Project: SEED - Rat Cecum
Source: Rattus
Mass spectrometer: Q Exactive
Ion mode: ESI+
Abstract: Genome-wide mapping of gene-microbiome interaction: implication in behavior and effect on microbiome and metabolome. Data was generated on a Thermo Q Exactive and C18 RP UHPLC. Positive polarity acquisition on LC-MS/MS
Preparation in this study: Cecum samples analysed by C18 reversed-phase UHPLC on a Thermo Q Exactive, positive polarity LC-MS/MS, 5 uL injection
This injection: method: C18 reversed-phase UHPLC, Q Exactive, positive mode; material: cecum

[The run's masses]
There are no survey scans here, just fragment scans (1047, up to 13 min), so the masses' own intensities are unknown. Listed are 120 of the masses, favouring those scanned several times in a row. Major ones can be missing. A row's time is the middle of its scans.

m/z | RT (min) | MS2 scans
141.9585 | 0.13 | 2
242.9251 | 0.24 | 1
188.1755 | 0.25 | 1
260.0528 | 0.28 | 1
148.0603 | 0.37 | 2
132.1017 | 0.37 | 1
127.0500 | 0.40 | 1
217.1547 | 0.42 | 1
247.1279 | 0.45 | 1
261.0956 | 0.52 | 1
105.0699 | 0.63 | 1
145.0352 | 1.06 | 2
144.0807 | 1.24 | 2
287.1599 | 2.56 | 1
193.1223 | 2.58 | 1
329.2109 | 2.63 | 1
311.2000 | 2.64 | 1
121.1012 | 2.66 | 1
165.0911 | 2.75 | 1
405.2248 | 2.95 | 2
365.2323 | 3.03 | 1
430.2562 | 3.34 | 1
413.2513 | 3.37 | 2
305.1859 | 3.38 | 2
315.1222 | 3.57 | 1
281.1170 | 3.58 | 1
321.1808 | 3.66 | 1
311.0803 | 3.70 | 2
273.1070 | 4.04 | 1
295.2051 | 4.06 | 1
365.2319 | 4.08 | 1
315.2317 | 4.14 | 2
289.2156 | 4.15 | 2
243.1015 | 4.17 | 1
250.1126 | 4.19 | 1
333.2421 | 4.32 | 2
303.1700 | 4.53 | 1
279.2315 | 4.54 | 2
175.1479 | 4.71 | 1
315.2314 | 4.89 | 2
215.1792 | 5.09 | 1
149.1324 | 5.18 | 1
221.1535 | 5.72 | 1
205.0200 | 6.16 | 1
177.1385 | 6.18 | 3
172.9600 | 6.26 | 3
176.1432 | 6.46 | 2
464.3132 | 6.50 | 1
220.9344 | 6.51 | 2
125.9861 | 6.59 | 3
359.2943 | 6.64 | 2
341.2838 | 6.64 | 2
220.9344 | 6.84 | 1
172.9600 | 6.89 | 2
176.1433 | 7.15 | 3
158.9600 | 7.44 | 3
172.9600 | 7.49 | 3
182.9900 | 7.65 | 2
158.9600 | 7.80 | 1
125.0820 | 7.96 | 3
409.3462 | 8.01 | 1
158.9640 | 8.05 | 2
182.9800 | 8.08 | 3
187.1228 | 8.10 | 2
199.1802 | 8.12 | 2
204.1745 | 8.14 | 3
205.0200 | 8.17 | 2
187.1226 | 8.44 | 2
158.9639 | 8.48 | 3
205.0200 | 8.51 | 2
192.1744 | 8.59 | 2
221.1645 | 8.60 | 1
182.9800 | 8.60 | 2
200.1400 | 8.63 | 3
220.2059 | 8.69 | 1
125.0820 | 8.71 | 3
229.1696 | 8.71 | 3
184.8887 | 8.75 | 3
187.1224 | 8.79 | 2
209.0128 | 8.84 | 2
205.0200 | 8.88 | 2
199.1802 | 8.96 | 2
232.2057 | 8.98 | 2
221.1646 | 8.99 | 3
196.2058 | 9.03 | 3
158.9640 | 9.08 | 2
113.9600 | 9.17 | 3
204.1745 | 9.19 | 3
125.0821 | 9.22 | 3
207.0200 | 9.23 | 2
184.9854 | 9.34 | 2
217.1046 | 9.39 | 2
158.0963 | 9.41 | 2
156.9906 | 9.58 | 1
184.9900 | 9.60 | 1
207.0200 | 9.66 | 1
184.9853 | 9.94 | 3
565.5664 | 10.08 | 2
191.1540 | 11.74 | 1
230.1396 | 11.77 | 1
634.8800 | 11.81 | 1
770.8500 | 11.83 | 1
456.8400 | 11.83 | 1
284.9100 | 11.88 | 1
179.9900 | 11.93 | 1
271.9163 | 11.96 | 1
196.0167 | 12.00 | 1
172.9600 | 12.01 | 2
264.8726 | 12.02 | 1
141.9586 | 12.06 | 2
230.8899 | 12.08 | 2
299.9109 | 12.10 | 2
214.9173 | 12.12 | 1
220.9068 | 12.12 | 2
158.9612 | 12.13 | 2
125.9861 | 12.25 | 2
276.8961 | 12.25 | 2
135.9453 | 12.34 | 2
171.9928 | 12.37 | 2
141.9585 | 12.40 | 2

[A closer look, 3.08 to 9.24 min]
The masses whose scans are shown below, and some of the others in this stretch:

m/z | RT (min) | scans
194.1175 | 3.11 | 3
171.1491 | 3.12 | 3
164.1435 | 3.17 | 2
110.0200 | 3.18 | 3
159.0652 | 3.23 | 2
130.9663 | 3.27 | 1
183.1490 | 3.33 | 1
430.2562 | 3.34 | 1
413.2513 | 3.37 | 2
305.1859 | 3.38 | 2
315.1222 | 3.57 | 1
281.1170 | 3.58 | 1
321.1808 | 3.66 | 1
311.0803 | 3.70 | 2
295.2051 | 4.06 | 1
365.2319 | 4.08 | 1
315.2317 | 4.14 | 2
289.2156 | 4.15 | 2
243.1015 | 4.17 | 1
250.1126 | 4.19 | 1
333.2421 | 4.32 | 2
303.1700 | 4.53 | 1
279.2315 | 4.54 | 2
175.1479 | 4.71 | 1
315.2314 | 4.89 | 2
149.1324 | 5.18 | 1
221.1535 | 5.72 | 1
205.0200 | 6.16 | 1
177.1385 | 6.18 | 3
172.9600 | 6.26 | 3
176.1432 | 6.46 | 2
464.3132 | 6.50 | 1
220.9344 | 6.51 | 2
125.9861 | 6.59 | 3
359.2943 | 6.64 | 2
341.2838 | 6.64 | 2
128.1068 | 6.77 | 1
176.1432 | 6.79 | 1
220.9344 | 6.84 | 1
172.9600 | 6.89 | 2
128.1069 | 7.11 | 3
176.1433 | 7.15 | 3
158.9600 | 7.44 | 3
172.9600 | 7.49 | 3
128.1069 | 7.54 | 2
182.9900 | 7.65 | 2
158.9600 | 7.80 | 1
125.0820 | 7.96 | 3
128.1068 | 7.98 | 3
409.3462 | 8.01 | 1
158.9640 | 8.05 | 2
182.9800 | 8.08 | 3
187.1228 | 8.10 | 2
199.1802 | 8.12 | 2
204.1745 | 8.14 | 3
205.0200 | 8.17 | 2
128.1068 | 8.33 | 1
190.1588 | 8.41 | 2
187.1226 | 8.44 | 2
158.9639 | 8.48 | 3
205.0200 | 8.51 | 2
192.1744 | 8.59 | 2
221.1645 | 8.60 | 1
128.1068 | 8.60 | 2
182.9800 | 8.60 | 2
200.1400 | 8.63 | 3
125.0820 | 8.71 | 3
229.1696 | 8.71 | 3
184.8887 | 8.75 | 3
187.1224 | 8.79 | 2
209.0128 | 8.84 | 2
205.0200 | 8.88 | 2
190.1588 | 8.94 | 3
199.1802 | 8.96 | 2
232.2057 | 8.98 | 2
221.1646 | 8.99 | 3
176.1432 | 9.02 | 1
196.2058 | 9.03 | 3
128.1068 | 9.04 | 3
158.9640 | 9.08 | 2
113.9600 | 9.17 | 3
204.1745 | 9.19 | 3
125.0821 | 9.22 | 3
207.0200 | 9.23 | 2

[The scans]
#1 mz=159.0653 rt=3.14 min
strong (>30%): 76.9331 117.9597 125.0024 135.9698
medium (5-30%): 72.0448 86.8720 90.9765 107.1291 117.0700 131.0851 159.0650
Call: Best ion formula, uncertain: C7H11O4+. This scan alone may not settle the call.

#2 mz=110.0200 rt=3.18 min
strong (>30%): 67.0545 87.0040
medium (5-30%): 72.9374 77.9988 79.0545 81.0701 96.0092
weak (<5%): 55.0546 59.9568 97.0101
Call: Reads as inorganic or metal-containing ion. This scan alone may not settle the call. Estimated probability 0.90.

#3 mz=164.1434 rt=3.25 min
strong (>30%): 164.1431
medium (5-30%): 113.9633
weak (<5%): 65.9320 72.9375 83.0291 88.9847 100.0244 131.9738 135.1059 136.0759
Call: Best ion formula, uncertain: C11H18N+. This scan alone may not settle the call.

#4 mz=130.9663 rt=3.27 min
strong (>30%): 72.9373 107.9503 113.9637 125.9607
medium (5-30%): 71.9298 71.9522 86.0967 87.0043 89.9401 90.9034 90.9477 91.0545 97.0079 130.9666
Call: Reads as inorganic or metal-containing ion. Estimated probability 0.80.

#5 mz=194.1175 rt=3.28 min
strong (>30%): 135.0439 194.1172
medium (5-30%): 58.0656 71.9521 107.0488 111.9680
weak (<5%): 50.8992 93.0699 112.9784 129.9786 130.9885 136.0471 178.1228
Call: C11H16NO2+; most likely C11H16NO2 as [M]+. No structure assigned. Estimated probability 0.81.
Ranked candidates for C11H16NO2 [M]+:
- (4-carboxyphenyl)methyl-trimethylazanium, C[N+](C)(C)Cc1ccc(C(=O)O)cc1: 48%
- (3-carboxyphenyl)methyl-trimethylazanium, C[N+](C)(C)Cc1cccc(C(=O)O)c1: 3%
- something else: 49%
Annotated peaks:
- 194.1172 C11H16NO2+ precursor
- 135.0439 C8H7O2+ (C3H9N lost)
- 107.0488 C7H7O+ (C4H9NO lost)
- 58.0656 C3H8N+ (C8H8O2 lost)

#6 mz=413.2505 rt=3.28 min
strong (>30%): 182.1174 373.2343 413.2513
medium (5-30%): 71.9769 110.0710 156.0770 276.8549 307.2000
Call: Low-mass fragments fit 156.0770 C6H10N3O2+, 110.0710 C5H8N3+. No confident formula. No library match.

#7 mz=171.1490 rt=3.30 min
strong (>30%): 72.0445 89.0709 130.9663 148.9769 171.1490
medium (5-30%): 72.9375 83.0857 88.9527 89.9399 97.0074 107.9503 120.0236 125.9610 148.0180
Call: Best ion formula, uncertain: C9H19N2O+.

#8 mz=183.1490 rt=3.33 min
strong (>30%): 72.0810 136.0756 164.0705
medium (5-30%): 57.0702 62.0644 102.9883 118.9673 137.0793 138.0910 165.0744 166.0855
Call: Ion formula C10H19N2O+; adduct and structure open. Some main peaks are unassigned, so the spectrum may be mixed.

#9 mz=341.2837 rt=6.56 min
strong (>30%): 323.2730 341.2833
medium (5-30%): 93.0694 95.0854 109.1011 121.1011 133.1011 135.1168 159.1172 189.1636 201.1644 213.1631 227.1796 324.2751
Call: Ion formula C24H37O+; adduct and structure open. Estimated probability 1.00. Likely class: Steroids and steroid derivatives.
Annotated peaks:
- 341.2833 C24H37O+ precursor
- 323.2730 C24H35+ (H2O lost)
- 227.1796 C17H23+ (C7H14O lost)
- 213.1631 C16H21+ (C8H16O lost)
- 201.1644 C15H21+ (C9H16O lost)
- 189.1636 C14H21+ (C10H16O lost)
- 159.1172 C12H15+ (C12H22O lost)
- 135.1168 C10H15+
- 133.1011 C10H13+
- 121.1011 C9H13+
- 109.1011 C8H13+
- 95.0854 C7H11+
- 93.0694 C7H9+

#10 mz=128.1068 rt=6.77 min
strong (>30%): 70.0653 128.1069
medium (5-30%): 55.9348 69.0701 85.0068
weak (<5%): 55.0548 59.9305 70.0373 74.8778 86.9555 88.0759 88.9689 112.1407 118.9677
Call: Ion formula C7H14NO+; adduct and structure open. Estimated probability 0.99.
Annotated peaks:
- 128.1069 C7H14NO+ precursor
- 88.0759 C4H10NO+ (C3H4 lost)
- 70.0653 C4H8N+ (C3H6O lost)
- 69.0701 C5H9+ (C2H5NO lost)
- 55.0548 C4H7+ (C3H7NO lost)

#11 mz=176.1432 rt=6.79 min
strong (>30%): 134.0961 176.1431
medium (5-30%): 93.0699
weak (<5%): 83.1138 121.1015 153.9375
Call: Ion formula C12H18N+; adduct and structure open. Estimated probability 0.98.
Annotated peaks:
- 176.1431 C12H18N+ precursor
- 134.0961 C9H12N+ (C3H6 lost)
- 121.1015 C9H13+ (C3H5N lost)
- 93.0699 C7H9+ (C5H9N lost)

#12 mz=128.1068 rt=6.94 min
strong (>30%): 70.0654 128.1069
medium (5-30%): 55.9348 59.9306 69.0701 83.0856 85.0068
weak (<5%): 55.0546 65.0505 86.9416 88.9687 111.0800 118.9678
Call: Ion formula C7H14NO+; adduct and structure open. Estimated probability 0.96.
Annotated peaks:
- 128.1069 C7H14NO+ precursor
- 111.0800 C7H11O+ (NH3 lost)
- 83.0856 C6H11+ (CH3NO lost)
- 70.0654 C4H8N+ (C3H6O lost)
- 69.0701 C5H9+ (C2H5NO lost)
- 55.0546 C4H7+ (C3H7NO lost)

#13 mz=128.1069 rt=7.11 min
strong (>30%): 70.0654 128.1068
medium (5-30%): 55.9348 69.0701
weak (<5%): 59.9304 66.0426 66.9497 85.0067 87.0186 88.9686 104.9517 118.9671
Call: Ion formula C7H14NO+; adduct and structure open. Estimated probability 0.96.
Annotated peaks:
- 128.1068 C7H14NO+ precursor
- 70.0654 C4H8N+ (C3H6O lost)
- 69.0701 C5H9+ (C2H5NO lost)

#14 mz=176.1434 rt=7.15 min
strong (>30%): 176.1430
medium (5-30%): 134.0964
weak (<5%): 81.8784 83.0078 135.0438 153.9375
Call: Ion formula C12H18N+; adduct and structure open. Estimated probability 0.90.
Annotated peaks:
- 176.1430 C12H18N+ precursor
- 134.0964 C9H12N+ (C3H6 lost)

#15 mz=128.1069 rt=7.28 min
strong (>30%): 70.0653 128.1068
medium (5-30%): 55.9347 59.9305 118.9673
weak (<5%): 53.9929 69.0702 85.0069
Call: Ion formula C7H14NO+; adduct and structure open. Estimated probability 0.96.
Annotated peaks:
- 128.1068 C7H14NO+ precursor
- 70.0653 C4H8N+ (C3H6O lost)
- 69.0702 C5H9+ (C2H5NO lost)

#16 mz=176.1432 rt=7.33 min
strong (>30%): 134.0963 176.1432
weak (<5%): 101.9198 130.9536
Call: Ion formula C12H18N+; adduct and structure open. Estimated probability 0.99.
Annotated peaks:
- 176.1432 C12H18N+ precursor
- 134.0963 C9H12N+ (C3H6 lost)

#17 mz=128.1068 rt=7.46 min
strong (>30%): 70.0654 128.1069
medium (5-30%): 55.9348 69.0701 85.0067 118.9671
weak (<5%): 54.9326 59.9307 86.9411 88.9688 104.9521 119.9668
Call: Ion formula C7H14NO+; adduct and structure open. Estimated probability 0.96.
Annotated peaks:
- 128.1069 C7H14NO+ precursor
- 70.0654 C4H8N+ (C3H6O lost)
- 69.0701 C5H9+ (C2H5NO lost)

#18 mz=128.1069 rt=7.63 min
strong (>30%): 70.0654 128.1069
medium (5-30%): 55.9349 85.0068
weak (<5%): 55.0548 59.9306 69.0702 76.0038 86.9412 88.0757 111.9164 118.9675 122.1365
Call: Ion formula C7H14NO+; adduct and structure open. Estimated probability 0.96.
Annotated peaks:
- 128.1069 C7H14NO+ precursor
- 88.0757 C4H10NO+ (C3H4 lost)
- 70.0654 C4H8N+ (C3H6O lost)
- 69.0702 C5H9+ (C2H5NO lost)
- 55.0548 C4H7+ (C3H7NO lost)

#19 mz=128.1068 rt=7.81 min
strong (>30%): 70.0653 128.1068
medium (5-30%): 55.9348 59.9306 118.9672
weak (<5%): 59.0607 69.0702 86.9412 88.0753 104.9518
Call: Ion formula C7H14NO+; adduct and structure open. Estimated probability 0.99.
Ranked candidates for C7H13NO [M+H]+:
- 1-acetylpiperidine, CC(=O)N1CCCCC1: 13%
- something else: 87%
Annotated peaks:
- 128.1068 C7H14NO+ precursor
- 88.0753 C4H10NO+ (C3H4 lost)
- 70.0653 C4H8N+ (C3H6O lost)
- 69.0702 C5H9+ (C2H5NO lost)

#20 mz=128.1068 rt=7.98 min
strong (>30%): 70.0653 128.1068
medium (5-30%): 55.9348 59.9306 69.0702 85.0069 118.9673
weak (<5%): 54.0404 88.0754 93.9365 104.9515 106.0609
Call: Ion formula C7H14NO+; adduct and structure open. Estimated probability 0.96.
Annotated peaks:
- 128.1068 C7H14NO+ precursor
- 88.0754 C4H10NO+ (C3H4 lost)
- 70.0653 C4H8N+ (C3H6O lost)
- 69.0702 C5H9+ (C2H5NO lost)

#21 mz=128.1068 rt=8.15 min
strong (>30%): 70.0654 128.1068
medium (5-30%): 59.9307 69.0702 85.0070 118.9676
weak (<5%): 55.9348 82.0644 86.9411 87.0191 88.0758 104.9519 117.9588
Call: Ion formula C7H14NO+; adduct and structure open. Estimated probability 0.96.
Annotated peaks:
- 128.1068 C7H14NO+ precursor
- 88.0758 C4H10NO+ (C3H4 lost)
- 82.0644 C5H8N+ (C2H6O lost)
- 70.0654 C4H8N+ (C3H6O lost)
- 69.0702 C5H9+ (C2H5NO lost)

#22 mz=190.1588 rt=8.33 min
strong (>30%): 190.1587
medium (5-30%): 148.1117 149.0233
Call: Ion formula C13H20N+; adduct and structure open. Estimated probability 1.00.
Ranked candidates for C13H19N [M+H]+:
- 3,3-dimethyl-6-propan-2-yl-1,2-dihydroindole, CC(C)c1ccc2c(c1)NCC2(C)C: 4%
- 2-methyl-8-propan-2-yl-1,2,3,4-tetrahydroquinoline, CC1CCc2cccc(C(C)C)c2N1: 4%
- 3,3-dimethyl-7-propan-2-yl-1,2-dihydroindole, CC(C)c1cccc2c1NCC2(C)C: 4%
- something else: 88%
Annotated peaks:
- 190.1587 C13H20N+ precursor
- 148.1117 C10H14N+ (C3H6 lost)

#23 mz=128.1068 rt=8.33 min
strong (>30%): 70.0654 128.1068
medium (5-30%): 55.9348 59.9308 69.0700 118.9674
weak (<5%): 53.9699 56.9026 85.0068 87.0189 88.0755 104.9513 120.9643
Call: Ion formula C7H14NO+; adduct and structure open. Estimated probability 0.96.
Annotated peaks:
- 128.1068 C7H14NO+ precursor
- 88.0755 C4H10NO+ (C3H4 lost)
- 70.0654 C4H8N+ (C3H6O lost)
- 69.0700 C5H9+ (C2H5NO lost)

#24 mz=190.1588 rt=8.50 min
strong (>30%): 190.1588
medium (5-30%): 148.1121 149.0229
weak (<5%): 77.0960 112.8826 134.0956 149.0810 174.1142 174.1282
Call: Ion formula C13H20N+; adduct and structure open. Estimated probability 1.00.
Ranked candidates for C13H19N [M+H]+:
- 3,3-dimethyl-6-propan-2-yl-1,2-dihydroindole, CC(C)c1ccc2c(c1)NCC2(C)C: 4%
- 2-methyl-8-propan-2-yl-1,2,3,4-tetrahydroquinoline, CC1CCc2cccc(C(C)C)c2N1: 4%
- 3,3-dimethyl-7-propan-2-yl-1,2-dihydroindole, CC(C)c1cccc2c1NCC2(C)C: 4%
- something else: 88%
Annotated peaks:
- 190.1588 C13H20N+ precursor
- 174.1282 C12H16N+ (CH4 lost)
- 148.1121 C10H14N+ (C3H6 lost)
- 134.0956 C9H12N+ (C4H8 lost)

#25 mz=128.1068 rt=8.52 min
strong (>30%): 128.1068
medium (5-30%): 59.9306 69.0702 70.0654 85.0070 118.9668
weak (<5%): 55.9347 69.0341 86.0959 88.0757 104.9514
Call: Ion formula C7H14NO+; adduct and structure open. Estimated probability 0.96.
Annotated peaks:
- 128.1068 C7H14NO+ precursor
- 88.0757 C4H10NO+ (C3H4 lost)
- 86.0959 C5H12N+ (C2H2O lost)
- 70.0654 C4H8N+ (C3H6O lost)
- 69.0702 C5H9+ (C2H5NO lost)

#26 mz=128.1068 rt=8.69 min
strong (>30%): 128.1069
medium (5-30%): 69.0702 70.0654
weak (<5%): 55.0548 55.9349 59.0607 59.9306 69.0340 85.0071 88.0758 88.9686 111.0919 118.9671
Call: Ion formula C7H14NO+; adduct and structure open. Estimated probability 0.99.
Ranked candidates for C7H13NO [M+H]+:
- 1-acetylpiperidine, CC(=O)N1CCCCC1: 13%
- something else: 87%
Annotated peaks:
- 128.1069 C7H14NO+ precursor
- 88.0758 C4H10NO+ (C3H4 lost)
- 70.0654 C4H8N+ (C3H6O lost)
- 69.0702 C5H9+ (C2H5NO lost)

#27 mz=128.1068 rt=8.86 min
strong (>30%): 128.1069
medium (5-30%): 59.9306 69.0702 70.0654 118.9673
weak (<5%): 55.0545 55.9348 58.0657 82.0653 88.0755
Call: Ion formula C7H14NO+; adduct and structure open. Estimated probability 0.99.
Ranked candidates for C7H13NO [M+H]+:
- 1-acetylpiperidine, CC(=O)N1CCCCC1: 13%
- something else: 87%
Annotated peaks:
- 128.1069 C7H14NO+ precursor
- 88.0755 C4H10NO+ (C3H4 lost)
- 70.0654 C4H8N+ (C3H6O lost)
- 69.0702 C5H9+ (C2H5NO lost)

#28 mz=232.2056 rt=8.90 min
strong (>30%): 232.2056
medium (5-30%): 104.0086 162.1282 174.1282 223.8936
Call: Ion formula C16H26N+; adduct and structure open. Estimated probability 0.99.
Annotated peaks:
- 232.2056 C16H26N+ precursor
- 174.1282 C12H16N+ (C4H10 lost)
- 162.1282 C11H16N+ (C5H10 lost)

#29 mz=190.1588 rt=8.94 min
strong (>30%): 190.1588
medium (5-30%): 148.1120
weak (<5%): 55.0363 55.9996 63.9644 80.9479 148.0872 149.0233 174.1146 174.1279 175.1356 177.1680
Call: Ion formula C13H20N+; adduct and structure open. Estimated probability 1.00.
Ranked candidates for C13H19N [M+H]+:
- 3,3-dimethyl-6-propan-2-yl-1,2-dihydroindole, CC(C)c1ccc2c(c1)NCC2(C)C: 4%
- 2-methyl-8-propan-2-yl-1,2,3,4-tetrahydroquinoline, CC1CCc2cccc(C(C)C)c2N1: 4%
- 3,3-dimethyl-7-propan-2-yl-1,2-dihydroindole, CC(C)c1cccc2c1NCC2(C)C: 4%
- something else: 88%
Annotated peaks:
- 190.1588 C13H20N+ precursor
- 174.1279 C12H16N+ (CH4 lost)
- 148.1120 C10H14N+ (C3H6 lost)

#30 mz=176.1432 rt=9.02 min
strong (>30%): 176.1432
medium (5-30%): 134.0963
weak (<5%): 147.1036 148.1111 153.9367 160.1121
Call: Ion formula C12H18N+; adduct and structure open. Estimated probability 1.00.
Annotated peaks:
- 176.1432 C12H18N+ precursor
- 160.1121 C11H14N+ (CH4 lost)
- 134.0963 C9H12N+ (C3H6 lost)

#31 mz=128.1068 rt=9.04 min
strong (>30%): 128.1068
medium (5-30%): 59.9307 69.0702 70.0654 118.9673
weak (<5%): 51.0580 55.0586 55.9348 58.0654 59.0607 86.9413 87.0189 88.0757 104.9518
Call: Ion formula C7H14NO+; adduct and structure open. Estimated probability 0.99.
Ranked candidates for C7H13NO [M+H]+:
- 1-acetylpiperidine, CC(=O)N1CCCCC1: 13%
- something else: 87%
Annotated peaks:
- 128.1068 C7H14NO+ precursor
- 88.0757 C4H10NO+ (C3H4 lost)
- 70.0654 C4H8N+ (C3H6O lost)
- 69.0702 C5H9+ (C2H5NO lost)

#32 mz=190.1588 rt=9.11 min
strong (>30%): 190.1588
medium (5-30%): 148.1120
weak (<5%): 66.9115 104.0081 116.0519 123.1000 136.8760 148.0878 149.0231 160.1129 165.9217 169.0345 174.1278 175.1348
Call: Ion formula C13H20N+; adduct and structure open. Estimated probability 1.00.
Annotated peaks:
- 190.1588 C13H20N+ precursor
- 174.1278 C12H16N+ (CH4 lost)
- 160.1129 C11H14N+ (C2H6 lost)
- 148.1120 C10H14N+ (C3H6 lost)

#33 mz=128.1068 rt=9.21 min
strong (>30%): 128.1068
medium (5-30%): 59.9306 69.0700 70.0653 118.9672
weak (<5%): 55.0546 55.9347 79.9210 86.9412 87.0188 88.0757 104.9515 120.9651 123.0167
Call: Ion formula C7H14NO+; adduct and structure open. Estimated probability 0.99.
Ranked candidates for C7H13NO [M+H]+:
- 1-acetylpiperidine, CC(=O)N1CCCCC1: 13%
- something else: 87%
Annotated peaks:
- 128.1068 C7H14NO+ precursor
- 88.0757 C4H10NO+ (C3H4 lost)
- 70.0653 C4H8N+ (C3H6O lost)
- 69.0700 C5H9+ (C2H5NO lost)
- 55.0546 C4H7+ (C3H7NO lost)

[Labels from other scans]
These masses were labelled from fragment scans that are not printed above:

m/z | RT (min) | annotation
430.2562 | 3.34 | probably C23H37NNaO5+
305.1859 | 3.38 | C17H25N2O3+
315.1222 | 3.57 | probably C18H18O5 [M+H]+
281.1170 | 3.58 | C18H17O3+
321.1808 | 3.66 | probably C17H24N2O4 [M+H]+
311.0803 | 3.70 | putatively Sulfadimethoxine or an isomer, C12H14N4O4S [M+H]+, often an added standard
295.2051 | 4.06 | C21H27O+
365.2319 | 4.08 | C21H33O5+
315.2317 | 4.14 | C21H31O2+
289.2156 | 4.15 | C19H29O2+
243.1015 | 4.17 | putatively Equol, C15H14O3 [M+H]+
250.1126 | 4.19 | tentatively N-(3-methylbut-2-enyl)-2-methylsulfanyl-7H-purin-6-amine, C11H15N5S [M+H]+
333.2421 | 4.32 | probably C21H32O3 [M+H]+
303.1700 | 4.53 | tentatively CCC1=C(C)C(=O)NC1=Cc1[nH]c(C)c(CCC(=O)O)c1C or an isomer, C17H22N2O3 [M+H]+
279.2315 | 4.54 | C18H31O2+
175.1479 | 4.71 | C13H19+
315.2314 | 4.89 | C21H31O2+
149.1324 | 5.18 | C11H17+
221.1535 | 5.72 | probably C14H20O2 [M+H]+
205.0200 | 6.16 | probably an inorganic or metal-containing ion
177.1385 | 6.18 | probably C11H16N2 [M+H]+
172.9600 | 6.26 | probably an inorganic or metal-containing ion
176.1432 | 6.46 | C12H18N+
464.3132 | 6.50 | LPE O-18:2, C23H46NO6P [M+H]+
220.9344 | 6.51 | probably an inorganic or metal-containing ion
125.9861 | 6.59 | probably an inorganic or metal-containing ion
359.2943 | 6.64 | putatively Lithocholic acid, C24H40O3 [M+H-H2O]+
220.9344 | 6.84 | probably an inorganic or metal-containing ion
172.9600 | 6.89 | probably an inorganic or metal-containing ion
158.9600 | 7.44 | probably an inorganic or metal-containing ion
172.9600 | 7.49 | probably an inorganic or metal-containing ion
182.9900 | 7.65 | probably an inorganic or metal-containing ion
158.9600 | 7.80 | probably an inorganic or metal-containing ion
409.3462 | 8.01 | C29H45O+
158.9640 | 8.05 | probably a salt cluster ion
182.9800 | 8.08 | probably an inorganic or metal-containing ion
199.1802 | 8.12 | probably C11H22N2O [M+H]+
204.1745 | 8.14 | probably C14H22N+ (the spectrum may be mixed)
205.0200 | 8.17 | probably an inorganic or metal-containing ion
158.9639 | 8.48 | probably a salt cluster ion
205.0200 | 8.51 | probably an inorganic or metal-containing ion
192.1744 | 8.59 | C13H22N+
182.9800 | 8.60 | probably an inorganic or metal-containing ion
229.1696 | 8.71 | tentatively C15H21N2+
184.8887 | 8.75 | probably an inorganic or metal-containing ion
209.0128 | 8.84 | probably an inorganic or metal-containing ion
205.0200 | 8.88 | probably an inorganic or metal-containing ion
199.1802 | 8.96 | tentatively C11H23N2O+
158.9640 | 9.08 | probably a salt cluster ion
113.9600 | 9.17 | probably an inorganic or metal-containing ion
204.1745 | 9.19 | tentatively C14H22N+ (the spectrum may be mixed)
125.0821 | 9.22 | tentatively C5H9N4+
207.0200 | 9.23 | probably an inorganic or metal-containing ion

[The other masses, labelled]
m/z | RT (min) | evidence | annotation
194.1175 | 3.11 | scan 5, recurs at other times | probably C11H16NO2 [M]+ (perhaps background, or a peak's tail)
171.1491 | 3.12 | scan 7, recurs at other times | tentatively C9H19N2O+ (perhaps background, or a peak's tail)
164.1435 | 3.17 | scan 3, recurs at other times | tentatively C11H18N+ (perhaps background, or a peak's tail)
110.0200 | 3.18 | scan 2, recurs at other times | probably an inorganic or metal-containing ion (perhaps background, or a peak's tail)
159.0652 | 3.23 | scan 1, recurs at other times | tentatively C7H11O4+ (perhaps background, or a peak's tail)
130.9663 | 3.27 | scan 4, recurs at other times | probably an inorganic or metal-containing ion (perhaps background, or a peak's tail)
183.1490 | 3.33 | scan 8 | probably C10H19N2O+ (the spectrum may be mixed)
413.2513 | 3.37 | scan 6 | no label
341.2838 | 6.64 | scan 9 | C24H37O+
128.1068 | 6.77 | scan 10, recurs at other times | C7H14NO+ (perhaps background, or a peak's tail)
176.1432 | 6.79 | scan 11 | C12H18N+
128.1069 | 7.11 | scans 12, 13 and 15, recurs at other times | C7H14NO+ (perhaps background, or a peak's tail)
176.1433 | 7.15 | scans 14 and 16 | C12H18N+
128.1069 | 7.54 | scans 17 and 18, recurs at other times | C7H14NO+ (perhaps background, or a peak's tail)
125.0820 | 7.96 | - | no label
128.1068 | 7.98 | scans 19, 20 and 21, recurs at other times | C7H14NO+ (perhaps background, or a peak's tail)
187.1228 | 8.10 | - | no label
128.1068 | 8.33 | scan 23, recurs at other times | C7H14NO+ (perhaps background, or a peak's tail)
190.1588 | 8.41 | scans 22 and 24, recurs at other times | C13H20N+ (perhaps background, or a peak's tail)
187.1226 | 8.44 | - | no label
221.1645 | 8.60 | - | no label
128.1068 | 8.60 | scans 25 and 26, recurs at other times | C7H14NO+ (perhaps background, or a peak's tail)
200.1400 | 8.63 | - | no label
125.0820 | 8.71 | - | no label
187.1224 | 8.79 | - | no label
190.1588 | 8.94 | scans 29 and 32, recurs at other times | C13H20N+ (perhaps background, or a peak's tail)
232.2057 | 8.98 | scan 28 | C16H26N+
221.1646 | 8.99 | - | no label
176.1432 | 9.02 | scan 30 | C12H18N+
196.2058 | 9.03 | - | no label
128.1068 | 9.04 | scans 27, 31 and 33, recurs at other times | C7H14NO+ (perhaps background, or a peak's tail)